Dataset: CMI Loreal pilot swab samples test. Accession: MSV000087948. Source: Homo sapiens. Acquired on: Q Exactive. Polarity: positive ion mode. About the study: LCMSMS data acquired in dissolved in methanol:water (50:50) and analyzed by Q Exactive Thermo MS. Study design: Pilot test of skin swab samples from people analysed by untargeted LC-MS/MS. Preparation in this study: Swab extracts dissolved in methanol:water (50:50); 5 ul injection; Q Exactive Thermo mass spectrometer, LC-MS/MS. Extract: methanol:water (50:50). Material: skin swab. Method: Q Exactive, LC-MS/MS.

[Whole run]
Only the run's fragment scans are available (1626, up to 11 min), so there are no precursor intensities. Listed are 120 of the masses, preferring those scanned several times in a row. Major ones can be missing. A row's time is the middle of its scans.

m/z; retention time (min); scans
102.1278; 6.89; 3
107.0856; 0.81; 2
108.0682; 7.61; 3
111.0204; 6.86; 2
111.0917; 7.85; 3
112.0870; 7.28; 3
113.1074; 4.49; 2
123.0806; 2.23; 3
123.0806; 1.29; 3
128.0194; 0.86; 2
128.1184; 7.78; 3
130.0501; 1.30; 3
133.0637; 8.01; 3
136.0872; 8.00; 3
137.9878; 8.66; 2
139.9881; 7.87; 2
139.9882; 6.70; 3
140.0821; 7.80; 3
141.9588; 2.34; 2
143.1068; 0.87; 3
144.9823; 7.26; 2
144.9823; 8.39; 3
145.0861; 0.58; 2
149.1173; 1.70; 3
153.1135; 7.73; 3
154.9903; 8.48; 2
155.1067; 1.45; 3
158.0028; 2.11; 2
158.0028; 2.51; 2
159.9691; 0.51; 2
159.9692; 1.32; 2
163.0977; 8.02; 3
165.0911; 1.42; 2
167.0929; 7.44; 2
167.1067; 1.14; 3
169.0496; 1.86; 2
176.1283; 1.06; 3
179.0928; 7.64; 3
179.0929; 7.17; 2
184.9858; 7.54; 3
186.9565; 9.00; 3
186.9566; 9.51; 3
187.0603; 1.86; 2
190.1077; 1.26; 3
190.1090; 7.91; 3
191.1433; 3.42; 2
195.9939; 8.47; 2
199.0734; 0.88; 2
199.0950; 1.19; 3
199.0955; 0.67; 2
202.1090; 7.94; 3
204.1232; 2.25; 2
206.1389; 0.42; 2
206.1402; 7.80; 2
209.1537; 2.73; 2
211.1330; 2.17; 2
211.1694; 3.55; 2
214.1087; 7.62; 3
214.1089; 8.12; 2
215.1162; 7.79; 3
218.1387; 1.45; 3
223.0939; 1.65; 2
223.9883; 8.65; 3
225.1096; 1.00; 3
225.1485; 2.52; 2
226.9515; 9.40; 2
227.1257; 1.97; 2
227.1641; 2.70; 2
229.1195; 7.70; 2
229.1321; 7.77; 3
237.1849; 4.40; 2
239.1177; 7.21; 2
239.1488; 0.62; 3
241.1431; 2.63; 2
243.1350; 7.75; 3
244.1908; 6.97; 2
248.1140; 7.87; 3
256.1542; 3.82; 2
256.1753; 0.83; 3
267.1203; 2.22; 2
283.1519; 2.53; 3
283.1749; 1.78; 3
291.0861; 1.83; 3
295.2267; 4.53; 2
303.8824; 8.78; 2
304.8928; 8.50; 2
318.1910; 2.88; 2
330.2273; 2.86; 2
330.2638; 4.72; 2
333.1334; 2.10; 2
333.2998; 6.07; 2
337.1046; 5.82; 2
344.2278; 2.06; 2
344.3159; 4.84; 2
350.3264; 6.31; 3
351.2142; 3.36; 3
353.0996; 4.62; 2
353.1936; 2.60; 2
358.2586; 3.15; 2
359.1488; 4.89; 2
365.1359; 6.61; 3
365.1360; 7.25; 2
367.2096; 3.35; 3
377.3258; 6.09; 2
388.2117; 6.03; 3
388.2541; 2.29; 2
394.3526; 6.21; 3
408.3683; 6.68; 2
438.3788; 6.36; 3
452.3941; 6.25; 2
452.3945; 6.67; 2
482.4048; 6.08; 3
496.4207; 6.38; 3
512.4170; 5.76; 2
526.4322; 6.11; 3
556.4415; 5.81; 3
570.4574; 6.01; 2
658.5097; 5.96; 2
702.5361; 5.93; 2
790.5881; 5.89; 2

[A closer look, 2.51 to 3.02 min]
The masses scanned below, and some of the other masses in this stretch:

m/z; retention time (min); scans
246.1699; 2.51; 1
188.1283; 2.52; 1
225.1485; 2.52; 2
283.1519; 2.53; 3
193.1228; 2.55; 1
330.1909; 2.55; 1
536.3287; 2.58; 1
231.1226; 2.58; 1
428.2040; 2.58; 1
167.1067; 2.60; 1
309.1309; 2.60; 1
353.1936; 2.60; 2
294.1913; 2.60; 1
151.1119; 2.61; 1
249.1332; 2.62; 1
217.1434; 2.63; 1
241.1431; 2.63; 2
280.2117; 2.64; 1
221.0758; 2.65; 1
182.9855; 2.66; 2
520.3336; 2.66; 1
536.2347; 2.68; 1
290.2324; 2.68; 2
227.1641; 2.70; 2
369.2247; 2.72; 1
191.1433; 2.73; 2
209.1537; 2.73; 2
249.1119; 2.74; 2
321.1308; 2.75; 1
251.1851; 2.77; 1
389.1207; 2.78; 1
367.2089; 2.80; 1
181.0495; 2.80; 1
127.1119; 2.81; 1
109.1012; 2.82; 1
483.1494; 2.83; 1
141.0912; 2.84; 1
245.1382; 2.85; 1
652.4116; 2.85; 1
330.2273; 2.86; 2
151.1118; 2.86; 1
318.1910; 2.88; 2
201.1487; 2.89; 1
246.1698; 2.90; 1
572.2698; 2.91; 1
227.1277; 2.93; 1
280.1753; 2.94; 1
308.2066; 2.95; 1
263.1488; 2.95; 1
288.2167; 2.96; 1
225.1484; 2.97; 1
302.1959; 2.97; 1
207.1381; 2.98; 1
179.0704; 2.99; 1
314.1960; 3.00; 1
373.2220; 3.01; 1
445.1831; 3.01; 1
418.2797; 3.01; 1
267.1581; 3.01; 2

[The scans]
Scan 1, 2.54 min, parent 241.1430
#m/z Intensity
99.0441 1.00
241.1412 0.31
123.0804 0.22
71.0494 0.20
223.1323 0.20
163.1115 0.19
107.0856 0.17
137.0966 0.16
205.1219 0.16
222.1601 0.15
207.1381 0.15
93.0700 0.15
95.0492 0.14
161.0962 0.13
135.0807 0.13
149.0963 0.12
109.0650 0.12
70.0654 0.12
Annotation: Mass differences fit H2O to 223.1323, 2 H2O to 205.1219. Fragments with one fitting formula: 163.1115 C11H15O+, 123.0804 C8H11O+, 107.0856 C8H11+, 99.0441 C5H7O2+, 71.0494 C4H7O+. Formula: undetermined. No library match.

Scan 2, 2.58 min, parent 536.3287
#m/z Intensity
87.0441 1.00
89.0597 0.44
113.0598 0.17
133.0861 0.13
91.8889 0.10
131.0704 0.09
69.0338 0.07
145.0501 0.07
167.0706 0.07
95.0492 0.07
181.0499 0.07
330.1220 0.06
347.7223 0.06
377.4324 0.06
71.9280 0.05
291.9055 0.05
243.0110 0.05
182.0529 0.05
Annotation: C22H50NO13+; most likely C22H46O13 as [M+NH4]+. No structure assigned.

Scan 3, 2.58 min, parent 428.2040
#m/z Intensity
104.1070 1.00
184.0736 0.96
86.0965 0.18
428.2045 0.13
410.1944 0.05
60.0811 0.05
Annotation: Probably LPC 9:1;O2, C17H34NO9P, as [M+H]+.

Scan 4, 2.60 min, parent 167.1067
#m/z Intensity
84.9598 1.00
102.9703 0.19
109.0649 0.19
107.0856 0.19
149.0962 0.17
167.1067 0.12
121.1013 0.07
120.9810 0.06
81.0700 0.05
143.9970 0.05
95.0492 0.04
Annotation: Mass differences fit H2O to 149.0962, C2H4O2 to 107.0856. Assigned ions: 109.0649 C7H9O+, 107.0856 C8H11+. C10H15O2+; most likely C10H14O2 as [M+H]+. No structure assigned. Much of the strong signal is not assigned to this ion.

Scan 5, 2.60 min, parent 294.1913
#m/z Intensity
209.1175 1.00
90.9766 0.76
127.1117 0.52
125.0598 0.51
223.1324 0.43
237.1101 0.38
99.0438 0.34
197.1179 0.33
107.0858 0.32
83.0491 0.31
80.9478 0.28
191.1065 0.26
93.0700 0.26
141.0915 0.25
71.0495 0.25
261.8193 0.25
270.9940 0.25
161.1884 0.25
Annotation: C13H28NO6+; most likely C13H24O6 as [M+NH4]+. No structure assigned. This scan alone may not settle the call.

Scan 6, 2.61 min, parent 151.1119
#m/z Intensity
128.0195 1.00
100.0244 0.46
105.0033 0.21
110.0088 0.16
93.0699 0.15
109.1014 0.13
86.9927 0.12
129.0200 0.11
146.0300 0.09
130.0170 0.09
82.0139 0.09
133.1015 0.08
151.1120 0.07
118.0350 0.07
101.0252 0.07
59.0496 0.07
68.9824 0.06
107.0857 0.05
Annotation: Mass differences fit C2H2O to 109.1014. The ion is C10H15O+. Much of the strong signal is not assigned to this ion.

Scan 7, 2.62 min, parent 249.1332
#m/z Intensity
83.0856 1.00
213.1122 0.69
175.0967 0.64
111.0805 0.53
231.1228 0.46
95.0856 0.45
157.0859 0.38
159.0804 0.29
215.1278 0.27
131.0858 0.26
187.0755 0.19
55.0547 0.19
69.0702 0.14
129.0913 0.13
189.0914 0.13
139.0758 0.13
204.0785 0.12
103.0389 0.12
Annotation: Mass differences fit H2O to 231.1228, 2 H2O to 213.1122, C6H12O6 to 69.0702. A weak lead: MG 8:1;O2, C11H20O6, [M+H]+.

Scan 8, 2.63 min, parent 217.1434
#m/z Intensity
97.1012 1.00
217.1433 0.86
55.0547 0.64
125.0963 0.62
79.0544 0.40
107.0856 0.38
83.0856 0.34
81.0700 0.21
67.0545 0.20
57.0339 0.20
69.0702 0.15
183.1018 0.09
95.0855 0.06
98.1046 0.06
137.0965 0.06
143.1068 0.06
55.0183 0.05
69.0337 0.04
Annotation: A weak lead: MG 8:0;O, C11H22O5, [M+H-H2O]+.

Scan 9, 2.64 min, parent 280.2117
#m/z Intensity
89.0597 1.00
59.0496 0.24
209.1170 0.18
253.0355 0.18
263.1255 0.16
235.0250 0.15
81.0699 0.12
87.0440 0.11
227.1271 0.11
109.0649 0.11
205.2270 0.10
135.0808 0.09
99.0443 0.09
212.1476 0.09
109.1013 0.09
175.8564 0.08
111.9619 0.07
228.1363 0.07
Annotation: Tentative composition C13H30NO5+. Another ion of the same compound would help confirm this.

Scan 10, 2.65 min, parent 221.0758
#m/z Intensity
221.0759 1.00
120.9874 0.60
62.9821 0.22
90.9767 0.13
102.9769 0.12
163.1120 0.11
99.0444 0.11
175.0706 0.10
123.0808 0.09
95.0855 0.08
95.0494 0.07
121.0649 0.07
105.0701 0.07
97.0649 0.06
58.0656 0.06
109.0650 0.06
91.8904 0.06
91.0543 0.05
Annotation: Mass differences fit CH2O2 to 175.0706. Fragments with one fitting formula: 121.0649 C8H9O+, 105.0701 C8H9+, 95.0855 C7H11+, 95.0494 C6H7O+, 58.0656 C3H8N+. Formula: undetermined. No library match.

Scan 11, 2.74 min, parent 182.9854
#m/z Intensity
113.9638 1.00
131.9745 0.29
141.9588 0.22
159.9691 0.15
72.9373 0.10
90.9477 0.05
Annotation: Reads as inorganic or metal-containing ion.

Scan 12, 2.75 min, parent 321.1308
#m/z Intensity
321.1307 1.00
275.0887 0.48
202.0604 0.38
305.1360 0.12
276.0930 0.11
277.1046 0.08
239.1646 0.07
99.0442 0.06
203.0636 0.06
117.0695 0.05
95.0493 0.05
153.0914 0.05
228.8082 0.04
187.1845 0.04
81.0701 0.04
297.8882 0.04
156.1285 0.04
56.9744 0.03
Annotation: Mass differences fit C2H6O to 275.0887. C15H22NaO6+; most likely C15H22O6 as [M+Na]+. No structure assigned.

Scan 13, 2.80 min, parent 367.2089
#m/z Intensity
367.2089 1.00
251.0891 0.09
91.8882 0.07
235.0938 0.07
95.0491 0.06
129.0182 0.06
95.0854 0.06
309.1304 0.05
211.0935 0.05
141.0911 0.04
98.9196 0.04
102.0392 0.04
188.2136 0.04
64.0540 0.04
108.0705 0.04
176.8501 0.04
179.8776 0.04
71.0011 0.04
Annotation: Tentative composition C18H32NaO6+.

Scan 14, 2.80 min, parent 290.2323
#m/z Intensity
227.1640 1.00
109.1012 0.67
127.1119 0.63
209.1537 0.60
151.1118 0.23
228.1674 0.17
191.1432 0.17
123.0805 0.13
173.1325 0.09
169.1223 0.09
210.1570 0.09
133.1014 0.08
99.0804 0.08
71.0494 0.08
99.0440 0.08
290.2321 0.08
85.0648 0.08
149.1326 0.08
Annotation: Fragments: 227.1640 C13H23O3+, 127.1119 C8H15O+, 109.1012 C8H13+. C15H32NO4+; most likely C15H28O4 as [M+NH4]+. No structure assigned.

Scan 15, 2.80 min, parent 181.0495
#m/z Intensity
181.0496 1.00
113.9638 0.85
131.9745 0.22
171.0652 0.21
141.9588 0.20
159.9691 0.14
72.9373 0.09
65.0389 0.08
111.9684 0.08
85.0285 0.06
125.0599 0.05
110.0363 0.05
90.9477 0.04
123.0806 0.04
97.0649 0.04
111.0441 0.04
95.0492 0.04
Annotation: Peaks explained: 125.0599 C7H9O2+, 111.0441 C6H7O2+, 97.0649 C6H9O+, 95.0492 C6H7O+, 85.0285 C4H5O2+, 65.0389 C5H5+. The ion is C9H9O4+. Much of the strong signal is not assigned to this ion.

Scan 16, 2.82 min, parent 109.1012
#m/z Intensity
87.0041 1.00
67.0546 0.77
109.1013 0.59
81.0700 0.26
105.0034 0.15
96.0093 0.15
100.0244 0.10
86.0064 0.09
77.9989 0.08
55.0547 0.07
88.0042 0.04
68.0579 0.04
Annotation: Mass differences fit C2H4 to 81.0700, C3H6 to 67.0546. The ion is C8H13+. This scan alone may not settle the call.

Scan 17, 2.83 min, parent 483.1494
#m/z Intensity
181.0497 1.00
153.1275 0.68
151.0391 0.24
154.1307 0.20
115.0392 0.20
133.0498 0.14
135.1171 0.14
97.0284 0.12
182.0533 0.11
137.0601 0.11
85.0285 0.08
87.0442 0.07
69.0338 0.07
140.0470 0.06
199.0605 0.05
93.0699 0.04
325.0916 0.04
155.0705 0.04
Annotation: C22H27O12+; most likely C22H26O12 as [M+H]+. No structure assigned.
Chance of each structure for C22H26O12 [M+H]+:
0.13 COc1cc(OC2OC(COC(=O)c3cc(OC)c(O)c(OC)c3)C(O)C(O)C2O)ccc1O
0.07 4-Hydroxy-2-methoxyphenol 1-O-(6-O-syringoyl)glucoside, COc1cc(O)ccc1OC1OC(COC(=O)c2cc(OC)c(O)c(OC)c2)C(O)C(O)C1O
0.80 not listed

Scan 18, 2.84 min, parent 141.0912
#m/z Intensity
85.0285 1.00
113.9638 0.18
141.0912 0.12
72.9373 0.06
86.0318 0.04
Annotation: Mass differences fit C4H8 to 85.0285. Tentative composition C8H13O2+.
Chance of each structure for C8H12O2 [M+H]+:
0.08 6-methylhept-5-ene-2,4-dione, CC(=O)CC(=O)C=C(C)C
0.03 butyl buta-2,3-dienoate, C=C=CC(=O)OCCCC
0.89 not listed

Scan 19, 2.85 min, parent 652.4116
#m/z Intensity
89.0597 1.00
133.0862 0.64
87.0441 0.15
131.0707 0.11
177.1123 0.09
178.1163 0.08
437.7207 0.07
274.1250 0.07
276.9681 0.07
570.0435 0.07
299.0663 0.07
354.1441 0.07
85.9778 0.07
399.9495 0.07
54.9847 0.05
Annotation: Peaks explained: 133.0862 C6H13O3+, 89.0597 C4H9O2+. [M+NH4]+ of C28H58O15; best candidate, uncertain: HO-PEG14-OH, OCCOCCOCCOCCOCCOCCOCCOCCOCCOCCOCCOCCOCCOCCO. Class: Organooxygen compounds.
Chance of each structure for C28H58O15 [M+NH4]+:
0.60 HO-PEG14-OH, OCCOCCOCCOCCOCCOCCOCCOCCOCCOCCOCCOCCOCCOCCO
0.40 not listed

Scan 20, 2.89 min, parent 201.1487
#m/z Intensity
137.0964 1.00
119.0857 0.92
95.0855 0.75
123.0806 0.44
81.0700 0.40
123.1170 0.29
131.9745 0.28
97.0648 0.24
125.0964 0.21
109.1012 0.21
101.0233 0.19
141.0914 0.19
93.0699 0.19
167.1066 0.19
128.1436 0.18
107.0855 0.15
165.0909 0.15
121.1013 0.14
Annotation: Fragments: 137.0964 C9H13O+, 123.1170 C9H15+, 123.0806 C8H11O+, 119.0857 C9H11+, 95.0855 C7H11+, 81.0700 C6H9+. C11H21O3+; most likely C11H20O3 as [M+H]+. No structure assigned.

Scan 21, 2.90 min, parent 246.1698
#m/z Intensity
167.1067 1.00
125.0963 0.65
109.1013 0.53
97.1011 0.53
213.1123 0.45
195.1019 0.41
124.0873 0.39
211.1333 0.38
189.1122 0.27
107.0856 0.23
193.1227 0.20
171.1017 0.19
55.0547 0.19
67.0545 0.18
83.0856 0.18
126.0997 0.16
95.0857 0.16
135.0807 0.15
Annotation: Mass differences fit H2O + NH3 to 211.1333. C12H24NO4+; most likely C12H20O4 as [M+NH4]+. No structure assigned.

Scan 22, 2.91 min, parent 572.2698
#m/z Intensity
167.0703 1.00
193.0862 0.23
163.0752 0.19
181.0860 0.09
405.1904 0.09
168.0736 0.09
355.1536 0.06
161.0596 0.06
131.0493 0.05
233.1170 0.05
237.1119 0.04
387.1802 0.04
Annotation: [M+NH4]+ of C27H38O12; a weak lead is Ssioriside, COc1cc(CC(CO)C(COC2OCC(O)C(O)C2O)Cc2cc(OC)c(O)c(OC)c2)cc(OC)c1O or something close to it. Class: Lignan glycosides.

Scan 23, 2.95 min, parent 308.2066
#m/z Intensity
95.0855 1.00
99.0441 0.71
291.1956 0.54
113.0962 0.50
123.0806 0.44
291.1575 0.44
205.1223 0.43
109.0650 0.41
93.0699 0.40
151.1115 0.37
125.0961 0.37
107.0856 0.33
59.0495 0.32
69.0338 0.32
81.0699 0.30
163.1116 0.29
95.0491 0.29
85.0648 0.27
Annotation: Assigned ions: 123.0806 C8H11O+, 113.0962 C7H13O+, 99.0441 C5H7O2+, 95.0855 C7H11+. C14H30NO6+; most likely C14H26O6 as [M+NH4]+. No structure assigned.

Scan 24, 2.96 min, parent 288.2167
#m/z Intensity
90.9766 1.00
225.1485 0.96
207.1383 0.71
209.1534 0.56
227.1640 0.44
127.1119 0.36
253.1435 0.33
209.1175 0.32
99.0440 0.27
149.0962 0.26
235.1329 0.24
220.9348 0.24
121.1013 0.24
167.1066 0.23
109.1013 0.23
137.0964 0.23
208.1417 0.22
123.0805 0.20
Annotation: Tentative composition C15H30NO4+.

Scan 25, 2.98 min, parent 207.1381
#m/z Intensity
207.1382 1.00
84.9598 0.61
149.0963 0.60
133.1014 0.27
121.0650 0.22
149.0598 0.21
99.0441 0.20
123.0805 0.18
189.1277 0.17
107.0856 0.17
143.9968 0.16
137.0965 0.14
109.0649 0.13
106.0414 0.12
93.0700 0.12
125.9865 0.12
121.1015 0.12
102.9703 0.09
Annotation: Mass differences fit H2O to 189.1277. The ion is C13H19O2+.

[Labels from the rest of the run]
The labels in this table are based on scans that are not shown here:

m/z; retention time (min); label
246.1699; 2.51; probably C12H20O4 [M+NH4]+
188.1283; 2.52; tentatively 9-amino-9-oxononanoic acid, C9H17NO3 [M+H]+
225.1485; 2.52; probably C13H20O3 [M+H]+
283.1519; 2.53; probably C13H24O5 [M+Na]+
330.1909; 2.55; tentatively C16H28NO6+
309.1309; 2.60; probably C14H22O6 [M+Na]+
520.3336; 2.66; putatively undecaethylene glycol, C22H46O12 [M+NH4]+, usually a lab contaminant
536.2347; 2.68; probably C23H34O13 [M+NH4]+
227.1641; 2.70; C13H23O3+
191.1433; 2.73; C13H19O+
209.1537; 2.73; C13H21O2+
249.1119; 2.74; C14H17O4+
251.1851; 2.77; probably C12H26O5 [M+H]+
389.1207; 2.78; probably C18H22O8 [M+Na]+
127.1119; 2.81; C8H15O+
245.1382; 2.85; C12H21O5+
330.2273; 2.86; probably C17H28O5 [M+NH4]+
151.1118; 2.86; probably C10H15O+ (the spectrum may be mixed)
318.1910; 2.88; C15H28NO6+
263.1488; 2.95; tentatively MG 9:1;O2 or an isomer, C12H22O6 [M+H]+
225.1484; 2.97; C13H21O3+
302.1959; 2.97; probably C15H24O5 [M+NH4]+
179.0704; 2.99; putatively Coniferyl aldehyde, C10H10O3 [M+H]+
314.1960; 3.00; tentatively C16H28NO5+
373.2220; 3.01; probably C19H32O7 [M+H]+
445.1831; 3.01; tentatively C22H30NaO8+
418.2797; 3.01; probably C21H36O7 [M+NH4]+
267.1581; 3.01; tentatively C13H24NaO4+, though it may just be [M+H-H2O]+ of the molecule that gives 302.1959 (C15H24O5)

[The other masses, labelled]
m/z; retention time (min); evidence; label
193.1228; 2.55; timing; probably [M+H-2H2O]+ of the molecule that gives 246.1699 (C12H20O4)
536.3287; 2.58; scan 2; probably C22H46O13 [M+NH4]+, in a PEG-type series, so probably a contaminant
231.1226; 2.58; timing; probably [M+H-H2O]+ of the molecule that gives 249.1332 (tentatively MG 8:1;O2)
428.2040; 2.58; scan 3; likely LPC 9:1;O2, C17H34NO9P [M+H]+
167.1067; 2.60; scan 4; probably C10H14O2 [M+H]+ (the spectrum may be mixed)
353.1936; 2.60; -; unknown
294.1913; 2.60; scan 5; probably C13H24O6 [M+NH4]+
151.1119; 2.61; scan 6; probably C10H15O+ (the spectrum may be mixed)
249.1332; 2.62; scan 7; tentatively MG 8:1;O2, C11H20O6 [M+H]+
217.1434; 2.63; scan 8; tentatively MG 8:0;O, C11H22O5 [M+H-H2O]+
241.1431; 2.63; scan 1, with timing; probably [M+H-2H2O]+ of the molecule that gives 294.1913 (C13H24O6)
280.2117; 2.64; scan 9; tentatively C13H30NO5+
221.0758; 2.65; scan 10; unknown
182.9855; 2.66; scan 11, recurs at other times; probably an inorganic or metal-containing ion (perhaps background, or a peak's tail)
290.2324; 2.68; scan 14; probably C15H28O4 [M+NH4]+
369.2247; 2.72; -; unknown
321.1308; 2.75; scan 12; probably C15H22O6 [M+Na]+
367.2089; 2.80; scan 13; tentatively C18H32NaO6+
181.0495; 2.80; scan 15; probably C9H9O4+ (the spectrum may be mixed)
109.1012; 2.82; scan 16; probably C8H13+
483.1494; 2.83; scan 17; probably C22H26O12 [M+H]+
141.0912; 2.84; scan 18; tentatively C8H13O2+
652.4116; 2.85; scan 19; tentatively HO-PEG14-OH, C28H58O15 [M+NH4]+, usually a lab contaminant
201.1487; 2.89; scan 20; probably C11H20O3 [M+H]+
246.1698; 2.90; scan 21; probably C12H20O4 [M+NH4]+
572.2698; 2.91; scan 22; tentatively Ssioriside or an isomer, C27H38O12 [M+NH4]+
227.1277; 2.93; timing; probably [M+H-2H2O]+ of the molecule that gives 263.1488 (tentatively MG 9:1;O2 or an isomer)
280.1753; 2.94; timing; probably [M+NH4]+ of the molecule that gives 263.1488 (tentatively MG 9:1;O2 or an isomer)
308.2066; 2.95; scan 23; probably C14H26O6 [M+NH4]+
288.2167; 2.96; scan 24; tentatively C15H30NO4+
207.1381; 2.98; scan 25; C13H19O2+

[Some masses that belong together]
- At 2.51 min, 2 masses probably come from one molecule, C12H20O4: 246.1699 [M+NH4]+ and 193.1228 [M+H-2H2O]+.
- At 2.60 min, 2 masses probably come from one molecule, C13H24O6: 294.1913 [M+NH4]+ and 241.1431 [M+H-2H2O]+.
- At 2.62 min, 2 masses probably come from one molecule, tentatively MG 8:1;O2 (C11H20O6): 249.1332 [M+H]+ and 231.1226 [M+H-H2O]+.
- At 2.95 min, 3 masses probably come from one molecule, tentatively MG 9:1;O2 or an isomer (C12H22O6): 263.1488 [M+H]+, 280.1753 [M+NH4]+ and 227.1277 [M+H-2H2O]+.